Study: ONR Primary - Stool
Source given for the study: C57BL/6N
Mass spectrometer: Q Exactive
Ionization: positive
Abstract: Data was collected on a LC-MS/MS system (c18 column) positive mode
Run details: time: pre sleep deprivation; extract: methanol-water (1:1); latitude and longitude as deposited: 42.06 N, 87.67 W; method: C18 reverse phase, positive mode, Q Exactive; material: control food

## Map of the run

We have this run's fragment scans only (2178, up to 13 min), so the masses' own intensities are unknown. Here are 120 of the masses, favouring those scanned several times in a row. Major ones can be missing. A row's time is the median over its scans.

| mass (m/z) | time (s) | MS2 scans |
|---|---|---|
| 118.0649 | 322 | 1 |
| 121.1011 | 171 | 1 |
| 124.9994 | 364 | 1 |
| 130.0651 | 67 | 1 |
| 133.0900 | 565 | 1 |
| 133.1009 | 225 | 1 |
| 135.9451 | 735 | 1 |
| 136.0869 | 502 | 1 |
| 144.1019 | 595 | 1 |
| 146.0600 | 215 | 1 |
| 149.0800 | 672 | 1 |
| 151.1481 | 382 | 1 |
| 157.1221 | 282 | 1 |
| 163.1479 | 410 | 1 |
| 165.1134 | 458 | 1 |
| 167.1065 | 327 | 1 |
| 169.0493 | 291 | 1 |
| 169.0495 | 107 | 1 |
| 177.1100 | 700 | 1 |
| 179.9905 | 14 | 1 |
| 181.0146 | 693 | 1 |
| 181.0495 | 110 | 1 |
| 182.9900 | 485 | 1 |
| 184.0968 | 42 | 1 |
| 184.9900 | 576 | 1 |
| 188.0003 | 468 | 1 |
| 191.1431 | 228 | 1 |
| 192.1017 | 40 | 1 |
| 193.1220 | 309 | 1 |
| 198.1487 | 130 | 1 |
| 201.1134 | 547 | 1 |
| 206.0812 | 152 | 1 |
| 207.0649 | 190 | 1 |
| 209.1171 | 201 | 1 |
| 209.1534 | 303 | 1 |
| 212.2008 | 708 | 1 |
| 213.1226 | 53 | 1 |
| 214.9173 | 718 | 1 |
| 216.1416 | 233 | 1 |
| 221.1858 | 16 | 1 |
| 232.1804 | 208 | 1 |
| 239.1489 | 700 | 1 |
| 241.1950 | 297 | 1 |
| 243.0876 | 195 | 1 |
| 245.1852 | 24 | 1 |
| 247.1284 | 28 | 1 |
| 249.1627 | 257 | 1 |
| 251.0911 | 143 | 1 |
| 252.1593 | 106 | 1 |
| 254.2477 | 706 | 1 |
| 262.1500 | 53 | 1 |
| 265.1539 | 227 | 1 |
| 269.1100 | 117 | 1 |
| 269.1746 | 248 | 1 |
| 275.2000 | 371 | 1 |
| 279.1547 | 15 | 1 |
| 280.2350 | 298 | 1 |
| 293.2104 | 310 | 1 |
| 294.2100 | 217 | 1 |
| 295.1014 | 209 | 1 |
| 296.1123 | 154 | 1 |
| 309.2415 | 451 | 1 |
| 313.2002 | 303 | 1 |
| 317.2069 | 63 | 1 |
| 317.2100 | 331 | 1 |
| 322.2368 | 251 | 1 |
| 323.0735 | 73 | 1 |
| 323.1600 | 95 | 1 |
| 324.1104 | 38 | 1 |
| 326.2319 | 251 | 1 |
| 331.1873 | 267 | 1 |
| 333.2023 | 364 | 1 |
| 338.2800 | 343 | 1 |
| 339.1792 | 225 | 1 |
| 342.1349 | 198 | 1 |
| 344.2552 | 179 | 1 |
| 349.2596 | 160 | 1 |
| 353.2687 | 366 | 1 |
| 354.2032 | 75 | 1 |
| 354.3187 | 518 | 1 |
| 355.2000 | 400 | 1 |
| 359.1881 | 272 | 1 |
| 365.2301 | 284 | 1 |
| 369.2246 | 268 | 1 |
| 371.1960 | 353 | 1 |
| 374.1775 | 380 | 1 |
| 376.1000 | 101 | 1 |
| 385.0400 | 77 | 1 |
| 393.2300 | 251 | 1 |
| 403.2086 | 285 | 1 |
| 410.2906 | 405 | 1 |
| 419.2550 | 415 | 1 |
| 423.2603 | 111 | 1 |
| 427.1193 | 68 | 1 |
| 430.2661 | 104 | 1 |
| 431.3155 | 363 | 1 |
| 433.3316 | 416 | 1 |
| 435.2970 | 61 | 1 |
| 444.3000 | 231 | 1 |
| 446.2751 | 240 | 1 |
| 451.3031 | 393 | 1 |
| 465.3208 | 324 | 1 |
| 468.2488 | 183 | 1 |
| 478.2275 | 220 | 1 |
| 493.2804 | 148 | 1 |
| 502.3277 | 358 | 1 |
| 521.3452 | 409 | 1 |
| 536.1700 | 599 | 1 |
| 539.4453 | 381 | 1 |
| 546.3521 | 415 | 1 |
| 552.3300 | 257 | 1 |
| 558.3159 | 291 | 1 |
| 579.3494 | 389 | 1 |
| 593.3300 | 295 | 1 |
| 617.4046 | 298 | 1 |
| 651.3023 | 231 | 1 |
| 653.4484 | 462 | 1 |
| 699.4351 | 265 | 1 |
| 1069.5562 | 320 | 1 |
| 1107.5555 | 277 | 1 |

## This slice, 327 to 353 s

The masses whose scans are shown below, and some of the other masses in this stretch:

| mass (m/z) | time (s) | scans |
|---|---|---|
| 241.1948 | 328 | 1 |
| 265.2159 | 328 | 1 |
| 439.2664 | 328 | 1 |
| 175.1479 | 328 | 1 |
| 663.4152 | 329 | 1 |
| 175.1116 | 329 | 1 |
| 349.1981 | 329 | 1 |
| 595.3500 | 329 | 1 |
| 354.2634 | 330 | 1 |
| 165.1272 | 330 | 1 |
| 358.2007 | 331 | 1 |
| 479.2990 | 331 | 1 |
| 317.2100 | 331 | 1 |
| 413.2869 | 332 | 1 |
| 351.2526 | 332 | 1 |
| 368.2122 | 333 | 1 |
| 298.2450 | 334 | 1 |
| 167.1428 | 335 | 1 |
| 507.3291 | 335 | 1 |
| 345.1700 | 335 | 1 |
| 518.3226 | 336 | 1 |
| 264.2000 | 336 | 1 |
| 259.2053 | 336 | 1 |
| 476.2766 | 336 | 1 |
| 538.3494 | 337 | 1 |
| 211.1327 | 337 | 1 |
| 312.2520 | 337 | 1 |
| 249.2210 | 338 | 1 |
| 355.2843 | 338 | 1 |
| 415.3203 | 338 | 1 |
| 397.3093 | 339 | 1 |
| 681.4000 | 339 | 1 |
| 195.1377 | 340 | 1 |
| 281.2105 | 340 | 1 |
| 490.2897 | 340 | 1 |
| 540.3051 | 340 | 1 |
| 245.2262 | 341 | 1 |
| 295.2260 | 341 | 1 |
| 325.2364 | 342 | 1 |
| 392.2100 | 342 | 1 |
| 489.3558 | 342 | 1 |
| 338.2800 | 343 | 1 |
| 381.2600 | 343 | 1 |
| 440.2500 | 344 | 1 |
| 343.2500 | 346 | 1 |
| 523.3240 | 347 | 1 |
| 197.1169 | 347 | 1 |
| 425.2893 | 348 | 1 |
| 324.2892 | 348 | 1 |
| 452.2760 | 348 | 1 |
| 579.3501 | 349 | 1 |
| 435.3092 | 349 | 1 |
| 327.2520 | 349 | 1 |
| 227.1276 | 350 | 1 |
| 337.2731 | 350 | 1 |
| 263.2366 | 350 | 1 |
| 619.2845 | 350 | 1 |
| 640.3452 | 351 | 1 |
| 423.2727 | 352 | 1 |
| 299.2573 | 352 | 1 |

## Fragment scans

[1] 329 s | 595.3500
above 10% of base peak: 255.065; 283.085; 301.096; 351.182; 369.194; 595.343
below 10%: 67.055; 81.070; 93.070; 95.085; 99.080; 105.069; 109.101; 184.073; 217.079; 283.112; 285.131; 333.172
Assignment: Fragments with one fitting formula: 109.101 C8H13+, 105.069 C8H9+, 95.085 C7H11+, 93.070 C7H9+, 81.070 C6H9+, 67.055 C5H7+. No formula scored well. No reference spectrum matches.

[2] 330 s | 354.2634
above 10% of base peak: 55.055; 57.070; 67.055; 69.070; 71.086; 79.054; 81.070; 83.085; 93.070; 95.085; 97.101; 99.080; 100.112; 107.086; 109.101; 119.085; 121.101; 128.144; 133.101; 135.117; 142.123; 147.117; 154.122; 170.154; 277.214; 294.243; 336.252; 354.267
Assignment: Ion formula C20H36NO4+; adduct and structure open. (p = 1.00).
Peaks:
- 55.055 = C4H7+
- 57.070 = C4H9+
- 67.055 = C5H7+
- 69.070 = C5H9+
- 71.086 = C5H11+
- 79.054 = C6H7+
- 81.070 = C6H9+
- 83.085 = C6H11+
- 93.070 = C7H9+
- 95.085 = C7H11+
- 97.101 = C7H13+
- 99.080 = C6H11O+
- 107.086 = C8H11+
- 109.101 = C8H13+
- 119.085 = C9H11+
- 121.101 = C9H13+
- 133.101 = C10H13+
- 135.117 = C10H15+
- 147.117 = C11H15+
- 154.122 = C9H16NO+
- 170.154 = C10H20NO+
- 294.243 = C18H32NO2+ (C2H4O2 lost)
- 336.252 = C20H34NO3+ (H2O lost)
- 354.267 = precursor

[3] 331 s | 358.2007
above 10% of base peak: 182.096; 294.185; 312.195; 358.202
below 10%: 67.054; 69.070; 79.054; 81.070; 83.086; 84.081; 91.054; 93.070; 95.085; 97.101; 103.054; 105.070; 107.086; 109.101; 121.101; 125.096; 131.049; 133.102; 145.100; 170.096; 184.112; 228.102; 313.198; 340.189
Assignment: Ion formula C21H28NO4+; adduct and structure open. (p = 0.99).
Peaks:
- 67.054 = C5H7+
- 81.070 = C6H9+
- 83.086 = C6H11+
- 91.054 = C7H7+
- 93.070 = C7H9+
- 95.085 = C7H11+
- 109.101 = C8H13+
- 182.096 = C13H12N+
- 184.112 = C13H14N+
- 228.102 = C14H14NO2+
- 294.185 = C20H24NO+ (CH2O2 + H2O lost)
- 312.195 = C20H26NO2+ (CH2O2 lost)
- 358.202 = precursor

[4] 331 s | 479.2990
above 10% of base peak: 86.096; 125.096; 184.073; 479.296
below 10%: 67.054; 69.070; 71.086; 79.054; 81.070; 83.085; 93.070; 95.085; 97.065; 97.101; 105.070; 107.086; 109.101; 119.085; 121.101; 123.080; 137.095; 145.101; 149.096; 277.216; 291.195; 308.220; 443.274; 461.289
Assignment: Fragments with one fitting formula: 125.096 C8H13O+, 95.085 C7H11+, 86.096 C5H12N+. Formula candidates: C26H40N4NaO3+ 0.14. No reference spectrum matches.

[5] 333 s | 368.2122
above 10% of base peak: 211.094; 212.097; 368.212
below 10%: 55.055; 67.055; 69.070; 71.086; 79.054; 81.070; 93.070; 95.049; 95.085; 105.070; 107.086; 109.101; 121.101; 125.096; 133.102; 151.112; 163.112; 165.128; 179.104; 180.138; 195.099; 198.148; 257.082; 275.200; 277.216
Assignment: Fragments with one fitting formula: 95.085 C7H11+, 81.070 C6H9+. No formula scored well. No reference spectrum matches.

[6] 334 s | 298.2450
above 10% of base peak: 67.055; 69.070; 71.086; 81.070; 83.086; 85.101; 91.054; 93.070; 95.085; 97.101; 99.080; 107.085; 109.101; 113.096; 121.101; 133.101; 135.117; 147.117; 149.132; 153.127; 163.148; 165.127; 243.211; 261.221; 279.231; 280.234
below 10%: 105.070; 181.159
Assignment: Ion formula C18H33O3+; adduct and structure open. What was isolated is the M+1 isotope of that ion. (p = 0.91)

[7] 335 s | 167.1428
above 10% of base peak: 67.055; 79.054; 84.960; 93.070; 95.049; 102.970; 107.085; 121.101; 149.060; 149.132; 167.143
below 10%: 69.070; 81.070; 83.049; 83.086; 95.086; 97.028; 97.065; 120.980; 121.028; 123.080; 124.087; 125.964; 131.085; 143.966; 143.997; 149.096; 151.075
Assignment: Ion C11H19O+, likely [M+H]+ of C11H18O; structure open. (p = 0.76).
Peaks:
- 67.055 = C5H7+
- 69.070 = C5H9+ (C6H10O lost)
- 79.054 = C6H7+ (C5H12O lost)
- 81.070 = C6H9+ (C5H10O lost)
- 83.049 = C5H7O+ (C6H12 lost)
- 83.086 = C6H11+ (C5H8O lost)
- 93.070 = C7H9+ (C4H10O lost)
- 95.049 = C6H7O+ (C5H12 lost)
- 95.086 = C7H11+ (C4H8O lost)
- 97.065 = C6H9O+ (C5H10 lost)
- 107.085 = C8H11+ (C3H8O lost)
- 121.101 = C9H13+ (C2H6O lost)
- 123.080 = C8H11O+ (C3H8 lost)
- 149.132 = C11H17+ (H2O lost)
- 167.143 = precursor

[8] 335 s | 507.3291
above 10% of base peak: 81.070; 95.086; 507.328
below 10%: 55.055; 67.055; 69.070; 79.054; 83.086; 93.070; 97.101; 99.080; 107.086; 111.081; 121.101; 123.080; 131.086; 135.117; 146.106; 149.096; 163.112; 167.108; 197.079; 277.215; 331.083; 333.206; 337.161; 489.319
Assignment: Neutral losses: H2O to 489.319. Fragments with one fitting formula: 149.096 C10H13O+, 135.117 C10H15+, 131.086 C10H11+, 123.080 C8H11O+, 121.101 C9H13+, 111.081 C7H11O+, 107.086 C8H11+, 99.080 C6H11O+, 97.101 C7H13+, 95.086 C7H11+, 93.070 C7H9+, 83.086 C6H11+, 81.070 C6H9+, 79.054 C6H7+, 69.070 C5H9+, 67.055 C5H7+, 55.055 C4H7+. No formula scored well. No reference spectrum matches.

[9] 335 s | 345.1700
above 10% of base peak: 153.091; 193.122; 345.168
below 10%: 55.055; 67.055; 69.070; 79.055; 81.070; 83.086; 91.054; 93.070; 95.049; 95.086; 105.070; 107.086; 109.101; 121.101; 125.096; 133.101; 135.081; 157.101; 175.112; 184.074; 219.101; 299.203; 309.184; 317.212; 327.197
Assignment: Fragments with one fitting formula: 157.101 C12H13+, 153.091 C9H13O2+, 135.081 C9H11O+, 133.101 C10H13+, 125.096 C8H13O+, 121.101 C9H13+, 109.101 C8H13+, 107.086 C8H11+, 105.070 C8H9+, 95.086 C7H11+, 95.049 C6H7O+, 93.070 C7H9+, 91.054 C7H7+, 83.086 C6H11+, 81.070 C6H9+, 79.055 C6H7+, 67.055 C5H7+. No formula scored well. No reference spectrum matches.

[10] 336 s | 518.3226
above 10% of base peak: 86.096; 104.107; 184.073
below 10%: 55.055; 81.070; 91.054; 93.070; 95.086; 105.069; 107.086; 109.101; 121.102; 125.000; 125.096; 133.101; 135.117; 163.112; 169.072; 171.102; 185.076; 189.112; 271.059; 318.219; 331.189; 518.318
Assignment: Fragments are those of a lysophosphatidylcholine. Mass fits LPC 18:3, C26H48NO7P, as [M+H]+.
Peaks:
- 86.096 = C5H12N+
- 93.070 = C7H9+
- 104.107 = C5H14NO+
- 125.000 = C2H6O4P+
- 184.073 = C5H15NO4P+

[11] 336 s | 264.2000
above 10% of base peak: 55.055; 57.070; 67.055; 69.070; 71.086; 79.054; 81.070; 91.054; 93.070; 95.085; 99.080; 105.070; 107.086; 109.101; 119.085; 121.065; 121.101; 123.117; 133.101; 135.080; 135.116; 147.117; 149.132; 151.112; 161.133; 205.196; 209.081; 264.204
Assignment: Fragments with one fitting formula: 71.086 C5H11+, 57.070 C4H9+, 55.055 C4H7+. No formula scored well. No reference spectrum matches.

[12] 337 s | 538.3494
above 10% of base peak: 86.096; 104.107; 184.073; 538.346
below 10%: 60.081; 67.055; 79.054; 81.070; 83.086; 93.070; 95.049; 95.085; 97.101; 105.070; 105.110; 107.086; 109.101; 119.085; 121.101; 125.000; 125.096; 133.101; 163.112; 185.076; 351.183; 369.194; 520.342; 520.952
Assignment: Likely the lipid LPC 18:1;O (C26H52NO8P, [M+H]+). (p = 0.88).
Peaks:
- 60.081 = C3H10N+
- 81.070 = C6H9+
- 86.096 = C5H12N+
- 104.107 = C5H14NO+
- 125.000 = C2H6O4P+
- 184.073 = C5H15NO4P+
- 538.346 = precursor

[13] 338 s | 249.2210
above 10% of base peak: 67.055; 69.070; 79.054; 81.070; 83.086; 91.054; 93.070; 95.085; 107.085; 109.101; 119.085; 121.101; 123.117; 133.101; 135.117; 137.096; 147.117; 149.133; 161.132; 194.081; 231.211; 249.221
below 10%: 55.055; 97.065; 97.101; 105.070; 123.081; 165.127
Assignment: Ion formula C17H29O+; adduct and structure open. (p = 1.00).
Peaks:
- 55.055 = C4H7+
- 67.055 = C5H7+
- 69.070 = C5H9+
- 79.054 = C6H7+
- 81.070 = C6H9+
- 83.086 = C6H11+
- 91.054 = C7H7+
- 93.070 = C7H9+
- 95.085 = C7H11+
- 97.065 = C6H9O+
- 97.101 = C7H13+
- 105.070 = C8H9+
- 107.085 = C8H11+
- 109.101 = C8H13+
- 119.085 = C9H11+
- 121.101 = C9H13+
- 123.081 = C8H11O+
- 123.117 = C9H15+
- 133.101 = C10H13+
- 135.117 = C10H15+
- 137.096 = C9H13O+
- 147.117 = C11H15+
- 149.133 = C11H17+
- 161.132 = C12H17+ (C5H12O lost)
- 165.127 = C11H17O+ (C6H12 lost)
- 231.211 = C17H27+ (H2O lost)
- 249.221 = precursor

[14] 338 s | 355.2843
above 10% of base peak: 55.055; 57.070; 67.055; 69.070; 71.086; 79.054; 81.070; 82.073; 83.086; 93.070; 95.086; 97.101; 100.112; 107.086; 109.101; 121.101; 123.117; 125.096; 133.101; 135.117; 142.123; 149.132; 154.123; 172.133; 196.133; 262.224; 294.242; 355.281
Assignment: Ion formula probably C21H39O4+. This scan alone may not settle the call. (p = 0.83).
Peaks:
- 55.055 = C4H7+
- 57.070 = C4H9+
- 67.055 = C5H7+
- 69.070 = C5H9+
- 71.086 = C5H11+
- 79.054 = C6H7+
- 81.070 = C6H9+
- 83.086 = C6H11+
- 93.070 = C7H9+
- 95.086 = C7H11+
- 97.101 = C7H13+
- 107.086 = C8H11+
- 109.101 = C8H13+
- 121.101 = C9H13+
- 123.117 = C9H15+
- 125.096 = C8H13O+
- 133.101 = C10H13+
- 135.117 = C10H15+
- 149.132 = C11H17+
- 355.281 = precursor

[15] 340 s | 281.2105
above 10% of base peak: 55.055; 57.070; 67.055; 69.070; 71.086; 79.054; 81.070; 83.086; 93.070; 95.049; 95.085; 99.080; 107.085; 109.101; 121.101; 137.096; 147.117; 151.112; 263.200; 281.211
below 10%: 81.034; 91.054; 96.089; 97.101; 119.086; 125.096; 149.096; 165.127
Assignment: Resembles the [M+H-H2O]+ spectrum of FA 18:3;O2 (m/z 293.2111); the precursor differs by -C. That gives C17H29O3+. The scaffold is a hypothesis.
Peaks:
- 55.055 = C4H7+
- 57.070 = C4H9+
- 67.055 = C5H7+
- 69.070 = C5H9+
- 71.086 = C5H11+
- 79.054 = C6H7+
- 81.034 = C5H5O+
- 81.070 = C6H9+
- 83.086 = C6H11+
- 91.054 = C7H7+
- 93.070 = C7H9+
- 95.049 = C6H7O+
- 95.085 = C7H11+
- 97.101 = C7H13+
- 99.080 = C6H11O+
- 107.085 = C8H11+
- 109.101 = C8H13+
- 119.086 = C9H11+
- 121.101 = C9H13+
- 125.096 = C8H13O+
- 137.096 = C9H13O+
- 147.117 = C11H15+
- 149.096 = C10H13O+
- 151.112 = C10H15O+
- 165.127 = C11H17O+
- 263.200 = C17H27O2+ (H2O lost)
- 281.211 = precursor

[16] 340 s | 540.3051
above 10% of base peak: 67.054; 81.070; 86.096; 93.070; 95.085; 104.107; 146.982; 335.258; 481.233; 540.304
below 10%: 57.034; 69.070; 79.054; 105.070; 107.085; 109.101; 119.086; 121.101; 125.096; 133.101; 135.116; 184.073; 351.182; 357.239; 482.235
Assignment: Comes out with scan 10, and together they fit one molecule, C26H48NO7P, as [M+H]+ there and [M+Na]+ here. A weak lead: LPC 18:3, C26H48NO7P, [M+Na]+. (p = 0.63).
Peaks:
- 67.054 = C5H7+
- 79.054 = C6H7+
- 81.070 = C6H9+
- 86.096 = C5H12N+
- 93.070 = C7H9+
- 95.085 = C7H11+
- 104.107 = C5H14NO+
- 107.085 = C8H11+
- 109.101 = C8H13+
- 121.101 = C9H13+
- 125.096 = C8H13O+
- 133.101 = C10H13+
- 146.982 = C2H5NaO4P+
- 335.258 = C21H35O3+
- 481.233 = C23H39NaO7P+ (C3H9N lost)
- 540.304 = precursor

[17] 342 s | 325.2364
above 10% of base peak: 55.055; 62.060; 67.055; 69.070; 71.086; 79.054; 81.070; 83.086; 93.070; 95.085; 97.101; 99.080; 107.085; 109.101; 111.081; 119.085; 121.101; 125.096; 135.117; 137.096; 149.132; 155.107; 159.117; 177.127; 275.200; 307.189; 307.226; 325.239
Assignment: Ion formula probably C19H33O4+. (p = 0.81).
Peaks:
- 55.055 = C4H7+
- 67.055 = C5H7+
- 69.070 = C5H9+
- 71.086 = C5H11+
- 79.054 = C6H7+
- 81.070 = C6H9+
- 83.086 = C6H11+
- 93.070 = C7H9+
- 95.085 = C7H11+
- 97.101 = C7H13+
- 99.080 = C6H11O+
- 107.085 = C8H11+
- 109.101 = C8H13+
- 111.081 = C7H11O+
- 119.085 = C9H11+
- 121.101 = C9H13+
- 125.096 = C8H13O+
- 135.117 = C10H15+
- 137.096 = C9H13O+
- 149.132 = C11H17+
- 155.107 = C9H15O2+
- 159.117 = C12H15+
- 177.127 = C12H17O+
- 275.200 = C18H27O2+
- 307.226 = C19H31O3+ (H2O lost)
- 325.239 = precursor

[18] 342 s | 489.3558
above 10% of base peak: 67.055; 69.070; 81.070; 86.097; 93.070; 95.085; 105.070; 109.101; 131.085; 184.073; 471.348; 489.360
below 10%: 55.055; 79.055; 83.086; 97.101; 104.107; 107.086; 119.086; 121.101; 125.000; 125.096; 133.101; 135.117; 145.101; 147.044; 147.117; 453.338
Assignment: Formula only (level 4): ion C30H49O5+; adduct uncertain.
Peaks:
- 55.055 = C4H7+
- 67.055 = C5H7+
- 69.070 = C5H9+
- 79.055 = C6H7+
- 81.070 = C6H9+
- 83.086 = C6H11+
- 93.070 = C7H9+
- 95.085 = C7H11+
- 97.101 = C7H13+
- 105.070 = C8H9+
- 107.086 = C8H11+
- 109.101 = C8H13+
- 119.086 = C9H11+
- 121.101 = C9H13+
- 125.096 = C8H13O+
- 131.085 = C10H11+
- 133.101 = C10H13+
- 135.117 = C10H15+
- 145.101 = C11H13+
- 471.348 = C30H47O4+ (H2O lost)
- 489.360 = precursor

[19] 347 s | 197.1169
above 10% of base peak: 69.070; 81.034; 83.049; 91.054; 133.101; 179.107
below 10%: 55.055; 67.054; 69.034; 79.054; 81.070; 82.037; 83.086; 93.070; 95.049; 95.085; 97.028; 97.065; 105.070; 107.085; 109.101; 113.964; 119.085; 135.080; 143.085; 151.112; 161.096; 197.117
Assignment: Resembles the [M+H-H2O]+ spectrum of Dihydrojasmonic Acid (CCCCCC1C(=O)CCC1CC(=O)O, m/z 195.1380); the precursor differs by +O -CH2. That gives C11H17O3+. Treat the relationship as a lead only.
Peaks:
- 55.055 = C4H7+
- 67.054 = C5H7+
- 69.034 = C4H5O+
- 69.070 = C5H9+
- 79.054 = C6H7+
- 81.034 = C5H5O+
- 81.070 = C6H9+
- 83.049 = C5H7O+
- 83.086 = C6H11+
- 91.054 = C7H7+
- 93.070 = C7H9+
- 95.049 = C6H7O+
- 95.085 = C7H11+
- 97.028 = C5H5O2+
- 97.065 = C6H9O+
- 105.070 = C8H9+ (C3H8O3 lost)
- 107.085 = C8H11+ (C3H6O3 lost)
- 109.101 = C8H13+ (C3H4O3 lost)
- 119.085 = C9H11+ (C2H6O3 lost)
- 133.101 = C10H13+ (CH2O2 + H2O lost)
- 135.080 = C9H11O+ (C2H6O2 lost)
- 151.112 = C10H15O+ (CH2O2 lost)
- 161.096 = C11H13O+ (2 H2O lost)
- 179.107 = C11H15O2+ (H2O lost)
- 197.117 = precursor

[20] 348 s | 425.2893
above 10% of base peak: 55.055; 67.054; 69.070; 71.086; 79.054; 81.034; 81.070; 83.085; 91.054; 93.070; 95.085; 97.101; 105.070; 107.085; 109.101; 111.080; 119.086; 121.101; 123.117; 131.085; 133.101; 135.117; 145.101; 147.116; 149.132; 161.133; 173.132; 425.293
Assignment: Ion formula C24H41O6+; adduct and structure open. (p = 1.00).
Peaks:
- 55.055 = C4H7+
- 67.054 = C5H7+
- 69.070 = C5H9+
- 71.086 = C5H11+
- 79.054 = C6H7+
- 81.034 = C5H5O+
- 81.070 = C6H9+
- 83.085 = C6H11+
- 91.054 = C7H7+
- 93.070 = C7H9+
- 95.085 = C7H11+
- 97.101 = C7H13+
- 105.070 = C8H9+
- 107.085 = C8H11+
- 109.101 = C8H13+
- 111.080 = C7H11O+
- 119.086 = C9H11+
- 121.101 = C9H13+
- 123.117 = C9H15+
- 131.085 = C10H11+
- 133.101 = C10H13+
- 135.117 = C10H15+
- 145.101 = C11H13+
- 147.116 = C11H15+
- 149.132 = C11H17+
- 161.133 = C12H17+
- 173.132 = C13H17+
- 425.293 = precursor

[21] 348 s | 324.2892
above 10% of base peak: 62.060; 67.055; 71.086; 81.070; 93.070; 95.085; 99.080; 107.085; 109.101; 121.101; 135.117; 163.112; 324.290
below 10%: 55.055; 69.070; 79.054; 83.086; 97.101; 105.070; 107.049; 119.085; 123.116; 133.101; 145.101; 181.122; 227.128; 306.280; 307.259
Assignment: Level 3: NAE 18:2 | C20H37NO2 | [M+H]+. Double-bond position and branching are not determined.
Peaks:
- 55.055 = C4H7+
- 62.060 = C2H8NO+
- 67.055 = C5H7+
- 69.070 = C5H9+
- 71.086 = C5H11+
- 79.054 = C6H7+
- 81.070 = C6H9+
- 83.086 = C6H11+
- 93.070 = C7H9+
- 95.085 = C7H11+
- 99.080 = C6H11O+
- 107.085 = C8H11+
- 109.101 = C8H13+
- 119.085 = C9H11+
- 121.101 = C9H13+
- 133.101 = C10H13+
- 135.117 = C10H15+
- 145.101 = C11H13+
- 163.112 = C11H15O+
- 324.290 = precursor

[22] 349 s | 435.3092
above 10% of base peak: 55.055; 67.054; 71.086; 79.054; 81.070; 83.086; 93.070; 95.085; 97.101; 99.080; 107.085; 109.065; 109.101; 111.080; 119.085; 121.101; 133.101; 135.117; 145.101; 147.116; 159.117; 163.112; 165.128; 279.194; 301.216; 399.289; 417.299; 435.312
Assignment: Ion formula C26H43O5+; adduct and structure open. (p = 0.91).
Peaks:
- 55.055 = C4H7+
- 67.054 = C5H7+
- 71.086 = C5H11+
- 79.054 = C6H7+
- 81.070 = C6H9+
- 83.086 = C6H11+
- 93.070 = C7H9+
- 95.085 = C7H11+
- 97.101 = C7H13+
- 99.080 = C6H11O+
- 107.085 = C8H11+
- 109.065 = C7H9O+
- 109.101 = C8H13+
- 111.080 = C7H11O+
- 119.085 = C9H11+
- 121.101 = C9H13+
- 133.101 = C10H13+
- 135.117 = C10H15+
- 145.101 = C11H13+
- 147.116 = C11H15+
- 159.117 = C12H15+
- 163.112 = C11H15O+
- 165.128 = C11H17O+
- 279.194 = C17H27O3+
- 301.216 = C20H29O2+
- 399.289 = C26H39O3+ (2 H2O lost)
- 417.299 = C26H41O4+ (H2O lost)
- 435.312 = precursor

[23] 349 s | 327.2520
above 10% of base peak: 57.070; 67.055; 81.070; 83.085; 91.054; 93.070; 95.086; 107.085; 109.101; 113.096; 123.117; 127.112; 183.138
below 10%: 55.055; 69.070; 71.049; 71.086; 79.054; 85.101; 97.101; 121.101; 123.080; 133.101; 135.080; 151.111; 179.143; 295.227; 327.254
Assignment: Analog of FA 18:2;O; mass difference +30.0106, +CH2O. That gives C19H34O4 ([M+H]+). The formula is firmer than the structure.
Peaks:
- 55.055 = C4H7+
- 57.070 = C4H9+
- 67.055 = C5H7+
- 69.070 = C5H9+
- 71.049 = C4H7O+
- 71.086 = C5H11+
- 79.054 = C6H7+
- 81.070 = C6H9+
- 83.085 = C6H11+
- 85.101 = C6H13+
- 91.054 = C7H7+
- 93.070 = C7H9+
- 95.086 = C7H11+
- 97.101 = C7H13+
- 107.085 = C8H11+
- 109.101 = C8H13+
- 113.096 = C7H13O+
- 121.101 = C9H13+
- 123.080 = C8H11O+
- 123.117 = C9H15+
- 127.112 = C8H15O+
- 133.101 = C10H13+
- 135.080 = C9H11O+
- 151.111 = C10H15O+
- 179.143 = C12H19O+
- 183.138 = C11H19O2+
- 327.254 = precursor

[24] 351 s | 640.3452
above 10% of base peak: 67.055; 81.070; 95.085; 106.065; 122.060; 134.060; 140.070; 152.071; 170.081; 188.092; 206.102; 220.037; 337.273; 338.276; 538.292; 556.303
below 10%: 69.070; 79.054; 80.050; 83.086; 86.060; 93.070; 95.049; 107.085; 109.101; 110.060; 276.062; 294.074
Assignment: Ion C29H55NO12P+, likely [M+H]+ of C29H54NO12P; structure open. (p = 0.92).
Peaks:
- 67.055 = C5H7+
- 69.070 = C5H9+
- 79.054 = C6H7+
- 80.050 = C5H6N+
- 81.070 = C6H9+
- 83.086 = C6H11+
- 86.060 = C4H8NO+
- 93.070 = C7H9+
- 95.049 = C6H7O+
- 95.085 = C7H11+
- 106.065 = C7H8N+
- 107.085 = C8H11+
- 109.101 = C8H13+
- 110.060 = C6H8NO+
- 122.060 = C7H8NO+
- 134.060 = C8H8NO+
- 140.070 = C7H10NO2+
- 152.071 = C8H10NO2+
- 170.081 = C8H12NO3+
- 188.092 = C8H14NO4+
- 206.102 = C8H16NO5+
- 220.037 = C7H11NO5P+
- 276.062 = C10H15NO6P+
- 294.074 = C10H17NO7P+
- 337.273 = C21H37O3+
- 538.292 = C28H45NO7P+
- 556.303 = C28H47NO8P+
Structure candidates for C29H54NO12P [M+H]+, most likely first:
- 0.39 CCCCCC=CCC=CCCCCCCCC(=O)OCC(O)COP(=O)(O)OCCNCC1(O)OCC(O)C(O)C1O
- 0.27 CCCCCC=CCC=CCCCCCCCC(=O)OC(CO)COP(=O)(O)OCCNCC1(O)OCC(O)C(O)C1O
- 0.06 Hexosyl LPE 18:2, CCCCCC=CCC=CCCCCCCCC(=O)OC(CO)COP(=O)(O)OCCNC1OC(CO)C(O)C(O)C1O
- 0.28 something else

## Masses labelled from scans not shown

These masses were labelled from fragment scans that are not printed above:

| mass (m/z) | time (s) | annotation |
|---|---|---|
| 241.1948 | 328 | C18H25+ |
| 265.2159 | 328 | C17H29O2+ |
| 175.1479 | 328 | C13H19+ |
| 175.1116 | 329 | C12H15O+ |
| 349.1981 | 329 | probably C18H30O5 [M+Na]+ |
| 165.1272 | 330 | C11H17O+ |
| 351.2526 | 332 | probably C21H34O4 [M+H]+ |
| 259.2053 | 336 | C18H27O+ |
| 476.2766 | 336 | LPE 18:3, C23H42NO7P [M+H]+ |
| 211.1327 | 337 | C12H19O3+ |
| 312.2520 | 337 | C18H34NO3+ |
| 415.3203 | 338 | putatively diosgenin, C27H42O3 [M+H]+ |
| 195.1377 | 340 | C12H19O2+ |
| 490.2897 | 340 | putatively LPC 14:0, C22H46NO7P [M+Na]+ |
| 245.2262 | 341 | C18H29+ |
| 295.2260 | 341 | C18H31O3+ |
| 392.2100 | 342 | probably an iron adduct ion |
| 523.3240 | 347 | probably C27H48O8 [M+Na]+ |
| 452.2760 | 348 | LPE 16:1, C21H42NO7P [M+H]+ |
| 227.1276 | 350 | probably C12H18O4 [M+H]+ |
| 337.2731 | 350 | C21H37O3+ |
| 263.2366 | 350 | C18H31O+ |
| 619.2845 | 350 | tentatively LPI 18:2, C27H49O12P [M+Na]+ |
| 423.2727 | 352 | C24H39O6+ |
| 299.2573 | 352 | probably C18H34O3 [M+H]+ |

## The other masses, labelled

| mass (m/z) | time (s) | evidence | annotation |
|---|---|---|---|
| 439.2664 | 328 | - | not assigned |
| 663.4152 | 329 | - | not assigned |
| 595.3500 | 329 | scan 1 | not assigned |
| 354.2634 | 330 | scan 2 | C20H36NO4+ |
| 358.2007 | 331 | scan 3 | C21H28NO4+ |
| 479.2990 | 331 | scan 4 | not assigned |
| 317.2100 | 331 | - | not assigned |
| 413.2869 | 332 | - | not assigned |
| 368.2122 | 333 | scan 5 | not assigned |
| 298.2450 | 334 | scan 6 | perhaps an isotope peak of C18H33O3+ |
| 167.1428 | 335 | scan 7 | probably C11H18O [M+H]+ |
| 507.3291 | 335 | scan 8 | not assigned |
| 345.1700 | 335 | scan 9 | not assigned |
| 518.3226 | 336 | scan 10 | LPC 18:3, C26H48NO7P [M+H]+ |
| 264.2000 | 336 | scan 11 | not assigned |
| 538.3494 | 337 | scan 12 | likely LPC 18:1;O, C26H52NO8P [M+H]+ |
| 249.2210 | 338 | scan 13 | C17H29O+ |
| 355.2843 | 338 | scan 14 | tentatively C21H39O4+ |
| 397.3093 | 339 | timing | probably [M+H-H2O]+ of the molecule that gives 415.3203 (putatively diosgenin) |
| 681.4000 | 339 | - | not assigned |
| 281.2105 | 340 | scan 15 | C17H29O3+ |
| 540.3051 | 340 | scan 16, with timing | probably [M+Na]+ of the molecule that gives 518.3226 (LPC 18:3) |
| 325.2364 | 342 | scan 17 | tentatively C19H33O4+ |
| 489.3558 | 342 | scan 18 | C30H49O5+ |
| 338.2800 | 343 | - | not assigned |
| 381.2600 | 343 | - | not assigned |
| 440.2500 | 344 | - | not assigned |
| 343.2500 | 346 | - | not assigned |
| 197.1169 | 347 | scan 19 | C11H17O3+ |
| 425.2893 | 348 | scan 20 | C24H41O6+ |
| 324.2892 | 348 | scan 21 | NAE 18:2, C20H37NO2 [M+H]+ |
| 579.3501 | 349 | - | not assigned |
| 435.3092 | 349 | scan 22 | C26H43O5+ |
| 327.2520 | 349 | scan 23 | probably C19H34O4 [M+H]+ |
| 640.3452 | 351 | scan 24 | probably C29H54NO12P [M+H]+ |

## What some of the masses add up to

- At 336 s, 2 masses probably come from one molecule, LPC 18:3 (C26H48NO7P): 518.3226 [M+H]+ and 540.3051 [M+Na]+.
- At 338 s, 2 masses probably come from one molecule, putatively diosgenin (C27H42O3): 415.3203 [M+H]+ and 397.3093 [M+H-H2O]+.